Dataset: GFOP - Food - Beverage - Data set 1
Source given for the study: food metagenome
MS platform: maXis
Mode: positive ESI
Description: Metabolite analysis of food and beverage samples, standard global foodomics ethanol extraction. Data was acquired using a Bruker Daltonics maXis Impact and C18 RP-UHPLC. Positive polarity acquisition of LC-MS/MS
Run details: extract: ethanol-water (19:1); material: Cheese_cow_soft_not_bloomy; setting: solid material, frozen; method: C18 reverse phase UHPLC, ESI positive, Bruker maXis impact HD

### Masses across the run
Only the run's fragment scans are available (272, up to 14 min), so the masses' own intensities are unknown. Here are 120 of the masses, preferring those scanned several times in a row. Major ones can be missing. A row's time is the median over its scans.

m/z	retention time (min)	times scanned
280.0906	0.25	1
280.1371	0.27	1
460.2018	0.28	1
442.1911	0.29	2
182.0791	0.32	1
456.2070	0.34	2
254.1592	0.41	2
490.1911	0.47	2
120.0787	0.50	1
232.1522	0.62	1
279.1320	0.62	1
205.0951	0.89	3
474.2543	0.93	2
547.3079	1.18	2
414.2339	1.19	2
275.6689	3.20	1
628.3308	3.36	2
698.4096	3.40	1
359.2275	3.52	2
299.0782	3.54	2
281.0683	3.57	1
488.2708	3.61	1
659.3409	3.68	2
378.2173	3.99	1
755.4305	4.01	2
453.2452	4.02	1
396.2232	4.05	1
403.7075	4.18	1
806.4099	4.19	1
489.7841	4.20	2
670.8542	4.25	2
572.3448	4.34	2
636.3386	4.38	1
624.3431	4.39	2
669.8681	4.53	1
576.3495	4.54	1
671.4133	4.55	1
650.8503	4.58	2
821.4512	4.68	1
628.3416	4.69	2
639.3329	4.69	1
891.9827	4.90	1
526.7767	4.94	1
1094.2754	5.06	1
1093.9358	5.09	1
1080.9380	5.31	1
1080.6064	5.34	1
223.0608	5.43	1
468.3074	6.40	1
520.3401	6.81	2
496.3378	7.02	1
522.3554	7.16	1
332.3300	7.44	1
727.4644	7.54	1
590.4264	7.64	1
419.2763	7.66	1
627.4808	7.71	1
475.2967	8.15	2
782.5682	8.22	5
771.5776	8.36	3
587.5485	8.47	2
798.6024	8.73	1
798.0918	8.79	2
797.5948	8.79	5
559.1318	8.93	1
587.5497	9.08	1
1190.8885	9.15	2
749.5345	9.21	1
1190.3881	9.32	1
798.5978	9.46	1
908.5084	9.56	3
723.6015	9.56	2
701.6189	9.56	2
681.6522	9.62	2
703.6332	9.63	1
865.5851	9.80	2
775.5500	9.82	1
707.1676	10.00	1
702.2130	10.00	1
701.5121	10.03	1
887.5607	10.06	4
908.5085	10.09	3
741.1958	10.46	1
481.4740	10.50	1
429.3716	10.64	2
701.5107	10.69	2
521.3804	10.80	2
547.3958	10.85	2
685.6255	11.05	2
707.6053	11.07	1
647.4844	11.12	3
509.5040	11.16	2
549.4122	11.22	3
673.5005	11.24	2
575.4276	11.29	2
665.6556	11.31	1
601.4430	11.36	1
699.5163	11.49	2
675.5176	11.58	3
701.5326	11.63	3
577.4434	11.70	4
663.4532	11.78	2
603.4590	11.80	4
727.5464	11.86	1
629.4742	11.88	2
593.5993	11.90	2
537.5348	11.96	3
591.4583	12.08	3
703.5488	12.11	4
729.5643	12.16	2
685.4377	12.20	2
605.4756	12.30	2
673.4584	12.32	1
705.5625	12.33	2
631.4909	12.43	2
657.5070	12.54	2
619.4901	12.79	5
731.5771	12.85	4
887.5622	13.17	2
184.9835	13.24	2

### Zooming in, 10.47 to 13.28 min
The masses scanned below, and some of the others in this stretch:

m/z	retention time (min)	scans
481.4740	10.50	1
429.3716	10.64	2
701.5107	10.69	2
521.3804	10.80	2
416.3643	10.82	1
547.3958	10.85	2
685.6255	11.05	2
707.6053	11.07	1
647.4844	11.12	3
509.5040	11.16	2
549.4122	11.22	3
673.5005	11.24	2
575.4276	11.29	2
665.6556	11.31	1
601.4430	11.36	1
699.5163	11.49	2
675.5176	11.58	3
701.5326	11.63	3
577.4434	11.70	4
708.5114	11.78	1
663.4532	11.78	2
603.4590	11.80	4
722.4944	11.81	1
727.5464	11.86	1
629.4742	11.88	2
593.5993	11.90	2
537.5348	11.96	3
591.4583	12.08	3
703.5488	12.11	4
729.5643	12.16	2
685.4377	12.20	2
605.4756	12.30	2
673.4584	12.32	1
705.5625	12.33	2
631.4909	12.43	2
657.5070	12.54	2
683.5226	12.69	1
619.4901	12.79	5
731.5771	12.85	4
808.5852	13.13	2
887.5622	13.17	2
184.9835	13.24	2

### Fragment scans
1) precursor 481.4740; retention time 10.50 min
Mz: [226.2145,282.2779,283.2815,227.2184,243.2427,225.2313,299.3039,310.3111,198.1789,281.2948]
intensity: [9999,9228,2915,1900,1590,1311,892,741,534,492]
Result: Ion C30H61N2O2+, likely [M+H]+ of C30H60N2O2; structure open.

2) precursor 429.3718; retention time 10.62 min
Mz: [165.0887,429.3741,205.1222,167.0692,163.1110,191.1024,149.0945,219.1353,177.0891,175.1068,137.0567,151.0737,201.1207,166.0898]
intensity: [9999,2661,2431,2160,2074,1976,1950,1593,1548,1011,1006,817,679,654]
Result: The ion is C29H49O2+. A better scan would help confirm this. Some main peaks are unassigned, so the spectrum may be mixed.

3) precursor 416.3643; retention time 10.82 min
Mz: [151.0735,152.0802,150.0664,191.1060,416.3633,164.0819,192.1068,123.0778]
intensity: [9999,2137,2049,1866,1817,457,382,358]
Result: Formula candidates: C26H46N3O+ 0.49.

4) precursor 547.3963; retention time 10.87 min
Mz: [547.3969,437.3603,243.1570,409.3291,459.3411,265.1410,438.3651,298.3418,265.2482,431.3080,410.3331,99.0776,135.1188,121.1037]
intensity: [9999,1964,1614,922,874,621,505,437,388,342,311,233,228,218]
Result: Best ion formula, uncertain: C31H56NaO6+.
Peaks:
- 547.3969 = C31H56NaO6+ (precursor)
- 265.1410 = C13H22NaO4+
- 243.1570 = C11H24NaO4+

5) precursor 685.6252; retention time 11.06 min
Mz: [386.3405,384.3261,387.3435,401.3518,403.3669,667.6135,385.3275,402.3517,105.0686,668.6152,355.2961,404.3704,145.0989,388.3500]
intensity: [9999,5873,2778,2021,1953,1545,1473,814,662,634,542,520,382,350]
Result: Best ion formula, uncertain: C44H81N2O3+.
Peaks:
- 667.6135 = C44H79N2O2+ (loss of H2O)
- 403.3669 = C26H47N2O+
- 401.3518 = C26H45N2O+
- 386.3405 = C26H44NO+
- 384.3261 = C26H42NO+
- 355.2961 = C20H39N2O3+
Candidates for C44H80N2O3 [M+H]+, with the chance of each:
- CCCCCCCCCCCCCCCCCC(=O)NCc1cccc(CNC(=O)CCCCCCCCCCC(O)CCCCCC)c1 0.26
- something else 0.74

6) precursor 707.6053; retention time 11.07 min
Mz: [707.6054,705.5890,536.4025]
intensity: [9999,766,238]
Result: Best ion formula, uncertain: C44H84ClN2S+.

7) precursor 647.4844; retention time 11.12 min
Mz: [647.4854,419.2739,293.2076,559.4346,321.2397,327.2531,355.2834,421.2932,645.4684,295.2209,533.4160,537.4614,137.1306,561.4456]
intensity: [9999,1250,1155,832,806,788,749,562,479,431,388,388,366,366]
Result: Best ion formula, uncertain: C37H68NaO7+.
Peaks:
- 647.4854 = C37H68NaO7+ (precursor)
- 561.4456 = C33H62NaO5+ (loss of C4H6O2)
- 537.4614 = C35H62NaO2+ (loss of C2H6O5)
- 533.4160 = C31H58NaO5+ (loss of C6H10O2)
- 327.2531 = C19H35O4+
- 321.2397 = C18H34NaO3+
- 293.2076 = C16H30NaO3+

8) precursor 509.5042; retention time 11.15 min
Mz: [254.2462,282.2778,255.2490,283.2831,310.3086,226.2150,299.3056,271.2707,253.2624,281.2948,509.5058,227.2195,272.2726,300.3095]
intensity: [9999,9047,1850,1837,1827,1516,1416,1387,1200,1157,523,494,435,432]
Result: [M+H]+ of C32H64N2O2; a weak lead is N-[2-(tetradecanoylamino)ethyl]hexadecanamide, CCCCCCCCCCCCCCCC(=O)NCCNC(=O)CCCCCCCCCCCCC or something close to it. Class: Fatty Acyls.
Peaks:
- 509.5058 = C32H65N2O2+ (precursor)
- 310.3086 = C20H40NO+ (loss of C12H25NO)
- 299.3056 = C18H39N2O+
- 282.2778 = C18H36NO+
- 281.2948 = C18H37N2+
- 254.2462 = C16H32NO+
- 253.2624 = C16H33N2+

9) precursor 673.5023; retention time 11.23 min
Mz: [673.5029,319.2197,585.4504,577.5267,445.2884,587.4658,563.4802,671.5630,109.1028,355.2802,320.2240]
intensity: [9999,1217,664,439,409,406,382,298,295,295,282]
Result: Best ion formula, uncertain: C39H70NaO7+. A better scan would help confirm this.

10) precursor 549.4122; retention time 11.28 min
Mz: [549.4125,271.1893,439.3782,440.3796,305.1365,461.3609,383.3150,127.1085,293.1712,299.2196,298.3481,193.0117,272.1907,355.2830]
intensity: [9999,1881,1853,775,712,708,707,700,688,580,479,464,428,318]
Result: Best ion formula, uncertain: C31H58NaO6+.
Peaks:
- 549.4125 = C31H58NaO6+ (precursor)
- 299.2196 = C15H32NaO4+
- 293.1712 = C15H26NaO4+

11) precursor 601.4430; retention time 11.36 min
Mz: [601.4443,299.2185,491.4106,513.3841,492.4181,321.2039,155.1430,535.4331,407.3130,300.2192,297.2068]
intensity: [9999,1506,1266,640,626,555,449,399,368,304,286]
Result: Best ion formula, uncertain: C35H62NaO6+.
Peaks:
- 601.4443 = C35H62NaO6+ (precursor)
- 491.4106 = C31H55O4+ (loss of C4H7NaO2)
- 299.2185 = C15H32NaO4+
- 297.2068 = C17H29O4+
- 155.1430 = C10H19O+

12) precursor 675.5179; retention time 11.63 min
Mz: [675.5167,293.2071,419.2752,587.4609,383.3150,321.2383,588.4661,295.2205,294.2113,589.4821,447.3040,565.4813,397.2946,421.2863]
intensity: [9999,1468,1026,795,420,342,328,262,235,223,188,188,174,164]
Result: Best ion formula, uncertain: C39H72NaO7+.
Peaks:
- 675.5167 = C39H72NaO7+ (precursor)
- 587.4609 = C35H64NaO5+ (loss of C4H8O2)
- 419.2752 = C23H40NaO5+
- 321.2383 = C18H34NaO3+
- 293.2071 = C16H30NaO3+

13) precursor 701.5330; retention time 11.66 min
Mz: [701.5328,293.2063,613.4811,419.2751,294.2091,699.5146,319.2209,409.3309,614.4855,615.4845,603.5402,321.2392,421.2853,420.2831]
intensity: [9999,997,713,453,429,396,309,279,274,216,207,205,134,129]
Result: Best ion formula, uncertain: C41H74NaO7+.

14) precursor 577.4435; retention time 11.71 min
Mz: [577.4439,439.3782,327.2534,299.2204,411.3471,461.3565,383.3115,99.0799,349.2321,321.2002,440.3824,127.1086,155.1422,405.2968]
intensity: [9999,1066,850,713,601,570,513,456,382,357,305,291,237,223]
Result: Best ion formula, uncertain: C33H62NaO6+.
Peaks:
- 577.4439 = C33H62NaO6+ (precursor)
- 405.2968 = C23H42NaO4+ (loss of C10H20O2)
- 383.3115 = C21H44NaO4+ (loss of C12H18O2)
- 327.2534 = C19H35O4+
- 155.1422 = C10H19O+
- 99.0799 = C6H11O+

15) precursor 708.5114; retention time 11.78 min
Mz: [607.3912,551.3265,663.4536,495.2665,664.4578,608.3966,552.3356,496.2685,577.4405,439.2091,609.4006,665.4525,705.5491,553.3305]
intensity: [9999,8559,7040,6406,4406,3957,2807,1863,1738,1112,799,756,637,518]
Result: Losses from the precursor: C2H7N to 663.4536. Formula candidates: C37H76NO7P2+ 0.12.

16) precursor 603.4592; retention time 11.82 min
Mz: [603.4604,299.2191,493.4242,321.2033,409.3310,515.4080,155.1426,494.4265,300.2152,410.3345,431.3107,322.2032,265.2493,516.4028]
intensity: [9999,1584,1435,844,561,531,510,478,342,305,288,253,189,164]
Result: Best ion formula, uncertain: C35H64NaO6+.
Peaks:
- 603.4604 = C35H64NaO6+ (precursor)
- 431.3107 = C25H44NaO4+ (loss of C10H20O2)
- 321.2033 = C17H30NaO4+
- 299.2191 = C15H32NaO4+
- 265.2493 = C16H34NaO+
- 155.1426 = C10H19O+

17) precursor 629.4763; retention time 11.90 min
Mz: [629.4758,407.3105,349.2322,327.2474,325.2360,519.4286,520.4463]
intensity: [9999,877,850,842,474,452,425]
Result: Best ion formula, uncertain: C37H66NaO6+. A better scan would help confirm this.

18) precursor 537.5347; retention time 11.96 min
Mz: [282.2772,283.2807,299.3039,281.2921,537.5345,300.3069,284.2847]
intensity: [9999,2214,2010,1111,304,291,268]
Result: Best ion formula, uncertain: C34H69N2O2+. A better scan would help confirm this.

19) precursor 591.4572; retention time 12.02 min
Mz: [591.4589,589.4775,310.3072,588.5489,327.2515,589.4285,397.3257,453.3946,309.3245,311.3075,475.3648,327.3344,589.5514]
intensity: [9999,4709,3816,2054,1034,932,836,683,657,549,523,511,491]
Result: Best ion formula, uncertain: C34H64NaO6+. A better scan would help confirm this.

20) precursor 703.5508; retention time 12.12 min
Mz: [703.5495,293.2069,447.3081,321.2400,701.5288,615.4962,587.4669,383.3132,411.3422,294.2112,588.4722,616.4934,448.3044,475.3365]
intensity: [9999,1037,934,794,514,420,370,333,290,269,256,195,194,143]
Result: Best ion formula, uncertain: C41H76NaO7+.
Peaks:
- 703.5495 = C41H76NaO7+ (precursor)
- 587.4669 = C35H64NaO5+ (loss of C6H12O2)
- 475.3365 = C27H48NaO5+
- 447.3081 = C25H44NaO5+
- 411.3422 = C23H48NaO4+
- 321.2400 = C18H34NaO3+
- 293.2069 = C16H30NaO3+

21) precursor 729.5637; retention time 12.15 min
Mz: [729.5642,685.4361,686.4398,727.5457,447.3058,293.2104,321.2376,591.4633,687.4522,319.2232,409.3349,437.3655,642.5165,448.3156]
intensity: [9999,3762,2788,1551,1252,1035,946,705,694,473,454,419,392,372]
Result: Best ion formula, uncertain: C43H78NaO7+. A better scan would help confirm this.

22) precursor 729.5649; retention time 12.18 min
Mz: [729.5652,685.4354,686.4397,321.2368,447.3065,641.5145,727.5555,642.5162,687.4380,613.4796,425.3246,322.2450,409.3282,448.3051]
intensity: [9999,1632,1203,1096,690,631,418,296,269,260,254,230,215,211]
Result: Best ion formula, uncertain: C43H78NaO7+.

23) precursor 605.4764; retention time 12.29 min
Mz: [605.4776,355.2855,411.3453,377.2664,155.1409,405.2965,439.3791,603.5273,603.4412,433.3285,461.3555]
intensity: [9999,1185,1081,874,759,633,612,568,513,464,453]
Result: Ion C35H66NaO6+, likely [M+Na]+ of C35H66O6; structure open. Class: Glycerolipids.
Peaks:
- 605.4776 = C35H66NaO6+ (precursor)
- 439.3791 = C27H51O4+ (loss of C8H15NaO2)
- 433.3285 = C25H46NaO4+ (loss of C10H20O2)
- 405.2965 = C23H42NaO4+
- 377.2664 = C21H38NaO4+
- 355.2855 = C21H39O4+

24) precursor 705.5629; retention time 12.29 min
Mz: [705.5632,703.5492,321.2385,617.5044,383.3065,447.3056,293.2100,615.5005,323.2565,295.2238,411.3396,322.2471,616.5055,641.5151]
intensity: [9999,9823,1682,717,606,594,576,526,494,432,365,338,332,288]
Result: Best ion formula, uncertain: C41H78NaO7+. A better scan would help confirm this.

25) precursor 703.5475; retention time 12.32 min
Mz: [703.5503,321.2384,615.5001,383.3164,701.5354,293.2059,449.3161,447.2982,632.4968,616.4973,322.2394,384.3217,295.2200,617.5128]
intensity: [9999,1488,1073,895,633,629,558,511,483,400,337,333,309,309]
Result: Best ion formula, uncertain: C41H76NaO7+.
Peaks:
- 703.5503 = C41H76NaO7+ (precursor)
- 615.5001 = C39H67O5+
- 383.3164 = C23H43O4+
- 321.2384 = C18H34NaO3+

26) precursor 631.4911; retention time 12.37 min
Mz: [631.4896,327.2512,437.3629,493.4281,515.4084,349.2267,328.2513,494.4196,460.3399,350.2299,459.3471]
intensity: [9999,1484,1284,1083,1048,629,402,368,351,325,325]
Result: Best ion formula, uncertain: C37H68NaO6+.
Peaks:
- 631.4896 = C37H68NaO6+ (precursor)
- 515.4084 = C31H56NaO4+ (loss of C6H12O2)
- 493.4281 = C31H57O4+ (loss of C6H11NaO2)
- 459.3471 = C27H48NaO4+ (loss of C10H20O2)

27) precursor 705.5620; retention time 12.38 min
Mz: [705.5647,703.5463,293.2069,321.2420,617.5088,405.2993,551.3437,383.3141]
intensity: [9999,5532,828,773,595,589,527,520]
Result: Best ion formula, uncertain: C41H78NaO7+. A better scan would help confirm this.

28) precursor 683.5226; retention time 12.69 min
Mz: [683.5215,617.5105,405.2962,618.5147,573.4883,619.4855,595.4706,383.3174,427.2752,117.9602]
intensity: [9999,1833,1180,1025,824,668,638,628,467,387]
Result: Best ion formula, uncertain: C41H72NaO6+.
Peaks:
- 683.5215 = C41H72NaO6+ (precursor)
- 405.2962 = C23H42NaO4+
- 383.3174 = C23H43O4+

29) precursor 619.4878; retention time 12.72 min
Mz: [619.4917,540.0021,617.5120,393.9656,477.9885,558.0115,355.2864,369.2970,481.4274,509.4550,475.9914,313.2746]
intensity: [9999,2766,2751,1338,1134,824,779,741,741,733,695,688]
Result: The ion is C36H68NaO6+.

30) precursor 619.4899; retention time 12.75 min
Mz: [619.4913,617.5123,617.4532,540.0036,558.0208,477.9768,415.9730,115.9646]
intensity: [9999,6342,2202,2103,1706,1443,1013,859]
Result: The ion is C36H68NaO6+. A better scan would help confirm this. Some main peaks are unassigned, so the spectrum may be mixed.

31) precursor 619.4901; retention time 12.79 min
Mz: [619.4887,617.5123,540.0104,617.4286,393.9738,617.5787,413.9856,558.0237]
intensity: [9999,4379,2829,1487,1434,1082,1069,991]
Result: The ion is C36H68NaO6+. A better scan would help confirm this.

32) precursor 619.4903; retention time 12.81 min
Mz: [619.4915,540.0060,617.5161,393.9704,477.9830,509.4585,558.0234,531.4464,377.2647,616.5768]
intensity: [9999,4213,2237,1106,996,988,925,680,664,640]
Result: The ion is C36H68NaO6+. A better scan would help confirm this.

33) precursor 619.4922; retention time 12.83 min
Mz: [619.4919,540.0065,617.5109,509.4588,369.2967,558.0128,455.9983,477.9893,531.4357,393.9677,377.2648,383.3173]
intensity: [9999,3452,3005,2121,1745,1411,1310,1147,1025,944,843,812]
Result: The ion is C36H68NaO6+.

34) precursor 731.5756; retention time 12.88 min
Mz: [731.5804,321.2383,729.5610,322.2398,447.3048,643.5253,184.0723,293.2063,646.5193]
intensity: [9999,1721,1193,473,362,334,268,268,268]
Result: Best ion formula, uncertain: C43H80NaO7+.

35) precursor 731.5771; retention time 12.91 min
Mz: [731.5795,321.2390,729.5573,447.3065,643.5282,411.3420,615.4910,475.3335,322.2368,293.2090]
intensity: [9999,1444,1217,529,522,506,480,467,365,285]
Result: Best ion formula, uncertain: C43H80NaO7+.
Peaks:
- 731.5795 = C43H80NaO7+ (precursor)
- 447.3065 = C25H44NaO5+
- 411.3420 = C23H48NaO4+
- 321.2390 = C18H34NaO3+
- 293.2090 = C16H30NaO3+

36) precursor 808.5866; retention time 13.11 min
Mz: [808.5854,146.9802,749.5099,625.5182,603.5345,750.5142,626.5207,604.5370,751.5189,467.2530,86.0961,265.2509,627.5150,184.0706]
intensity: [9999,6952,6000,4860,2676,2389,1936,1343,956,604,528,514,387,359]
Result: The ion is C44H84NNaO8P+. Class: Glycerophospholipids.
Peaks:
- 808.5854 = C44H84NNaO8P+ (precursor)
- 749.5099 = C41H75NaO8P+ (loss of C3H9N)
- 467.2530 = C23H41NaO6P+
- 86.0961 = C5H12N+

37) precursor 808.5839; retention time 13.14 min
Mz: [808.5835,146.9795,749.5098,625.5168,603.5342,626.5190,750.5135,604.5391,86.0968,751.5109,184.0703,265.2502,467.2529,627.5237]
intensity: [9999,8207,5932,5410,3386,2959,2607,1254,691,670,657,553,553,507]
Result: The ion is C44H84NNaO8P+. Class: Glycerophospholipids.
Peaks:
- 808.5835 = C44H84NNaO8P+ (precursor)
- 749.5098 = C41H75NaO8P+ (loss of C3H9N)
- 467.2529 = C23H41NaO6P+
- 265.2502 = C16H34NaO+
- 86.0968 = C5H12N+

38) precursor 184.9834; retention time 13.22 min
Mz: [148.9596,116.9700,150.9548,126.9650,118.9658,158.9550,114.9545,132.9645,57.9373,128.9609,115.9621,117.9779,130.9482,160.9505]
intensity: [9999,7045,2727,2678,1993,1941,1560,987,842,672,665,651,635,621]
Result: Likely inorganic or metal-containing ion.

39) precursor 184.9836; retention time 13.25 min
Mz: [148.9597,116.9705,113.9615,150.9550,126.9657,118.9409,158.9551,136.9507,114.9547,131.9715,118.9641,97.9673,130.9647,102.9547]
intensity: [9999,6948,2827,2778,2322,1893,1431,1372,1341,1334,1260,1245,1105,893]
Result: Likely inorganic or metal-containing ion.

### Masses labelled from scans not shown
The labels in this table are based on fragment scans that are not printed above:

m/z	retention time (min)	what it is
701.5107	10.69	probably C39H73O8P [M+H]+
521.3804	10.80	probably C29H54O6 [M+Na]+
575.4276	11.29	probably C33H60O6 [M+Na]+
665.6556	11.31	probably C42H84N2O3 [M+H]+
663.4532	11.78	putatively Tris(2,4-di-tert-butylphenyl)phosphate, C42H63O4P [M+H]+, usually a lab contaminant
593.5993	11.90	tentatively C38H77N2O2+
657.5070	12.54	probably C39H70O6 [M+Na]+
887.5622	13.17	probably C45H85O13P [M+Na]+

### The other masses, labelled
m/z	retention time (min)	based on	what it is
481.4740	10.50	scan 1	probably C30H60N2O2 [M+H]+
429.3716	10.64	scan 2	probably C29H49O2+ (the spectrum may be mixed)
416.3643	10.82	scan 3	unknown
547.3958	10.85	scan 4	tentatively C31H56NaO6+
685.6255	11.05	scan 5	tentatively C44H81N2O3+
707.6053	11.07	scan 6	tentatively C44H84ClN2S+
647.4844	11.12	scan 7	tentatively C37H68NaO7+
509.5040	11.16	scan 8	tentatively N-[2-(tetradecanoylamino)ethyl]hexadecanamide or an isomer, C32H64N2O2 [M+H]+, usually a lab contaminant
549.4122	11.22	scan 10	tentatively C31H58NaO6+
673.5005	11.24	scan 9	tentatively C39H70NaO7+
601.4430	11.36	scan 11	tentatively C35H62NaO6+
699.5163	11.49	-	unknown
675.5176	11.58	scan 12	tentatively C39H72NaO7+
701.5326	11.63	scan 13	tentatively C41H74NaO7+
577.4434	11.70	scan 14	tentatively C33H62NaO6+
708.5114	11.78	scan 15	unknown
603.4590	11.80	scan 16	tentatively C35H64NaO6+
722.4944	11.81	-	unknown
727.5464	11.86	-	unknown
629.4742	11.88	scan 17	tentatively C37H66NaO6+
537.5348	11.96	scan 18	tentatively C34H69N2O2+
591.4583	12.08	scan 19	tentatively C34H64NaO6+
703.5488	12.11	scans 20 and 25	tentatively C41H76NaO7+
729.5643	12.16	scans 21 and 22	tentatively C43H78NaO7+
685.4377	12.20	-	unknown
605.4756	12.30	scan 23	probably C35H66O6 [M+Na]+
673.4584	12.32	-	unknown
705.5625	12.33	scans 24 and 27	tentatively C41H78NaO7+
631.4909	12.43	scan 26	tentatively C37H68NaO6+
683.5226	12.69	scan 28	tentatively C41H72NaO6+
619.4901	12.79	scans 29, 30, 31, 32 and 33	probably C36H68NaO6+
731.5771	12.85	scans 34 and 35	tentatively C43H80NaO7+
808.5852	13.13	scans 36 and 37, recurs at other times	C44H84NNaO8P+ (perhaps background, or a peak's tail)
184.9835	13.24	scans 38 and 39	probably an inorganic or metal-containing ion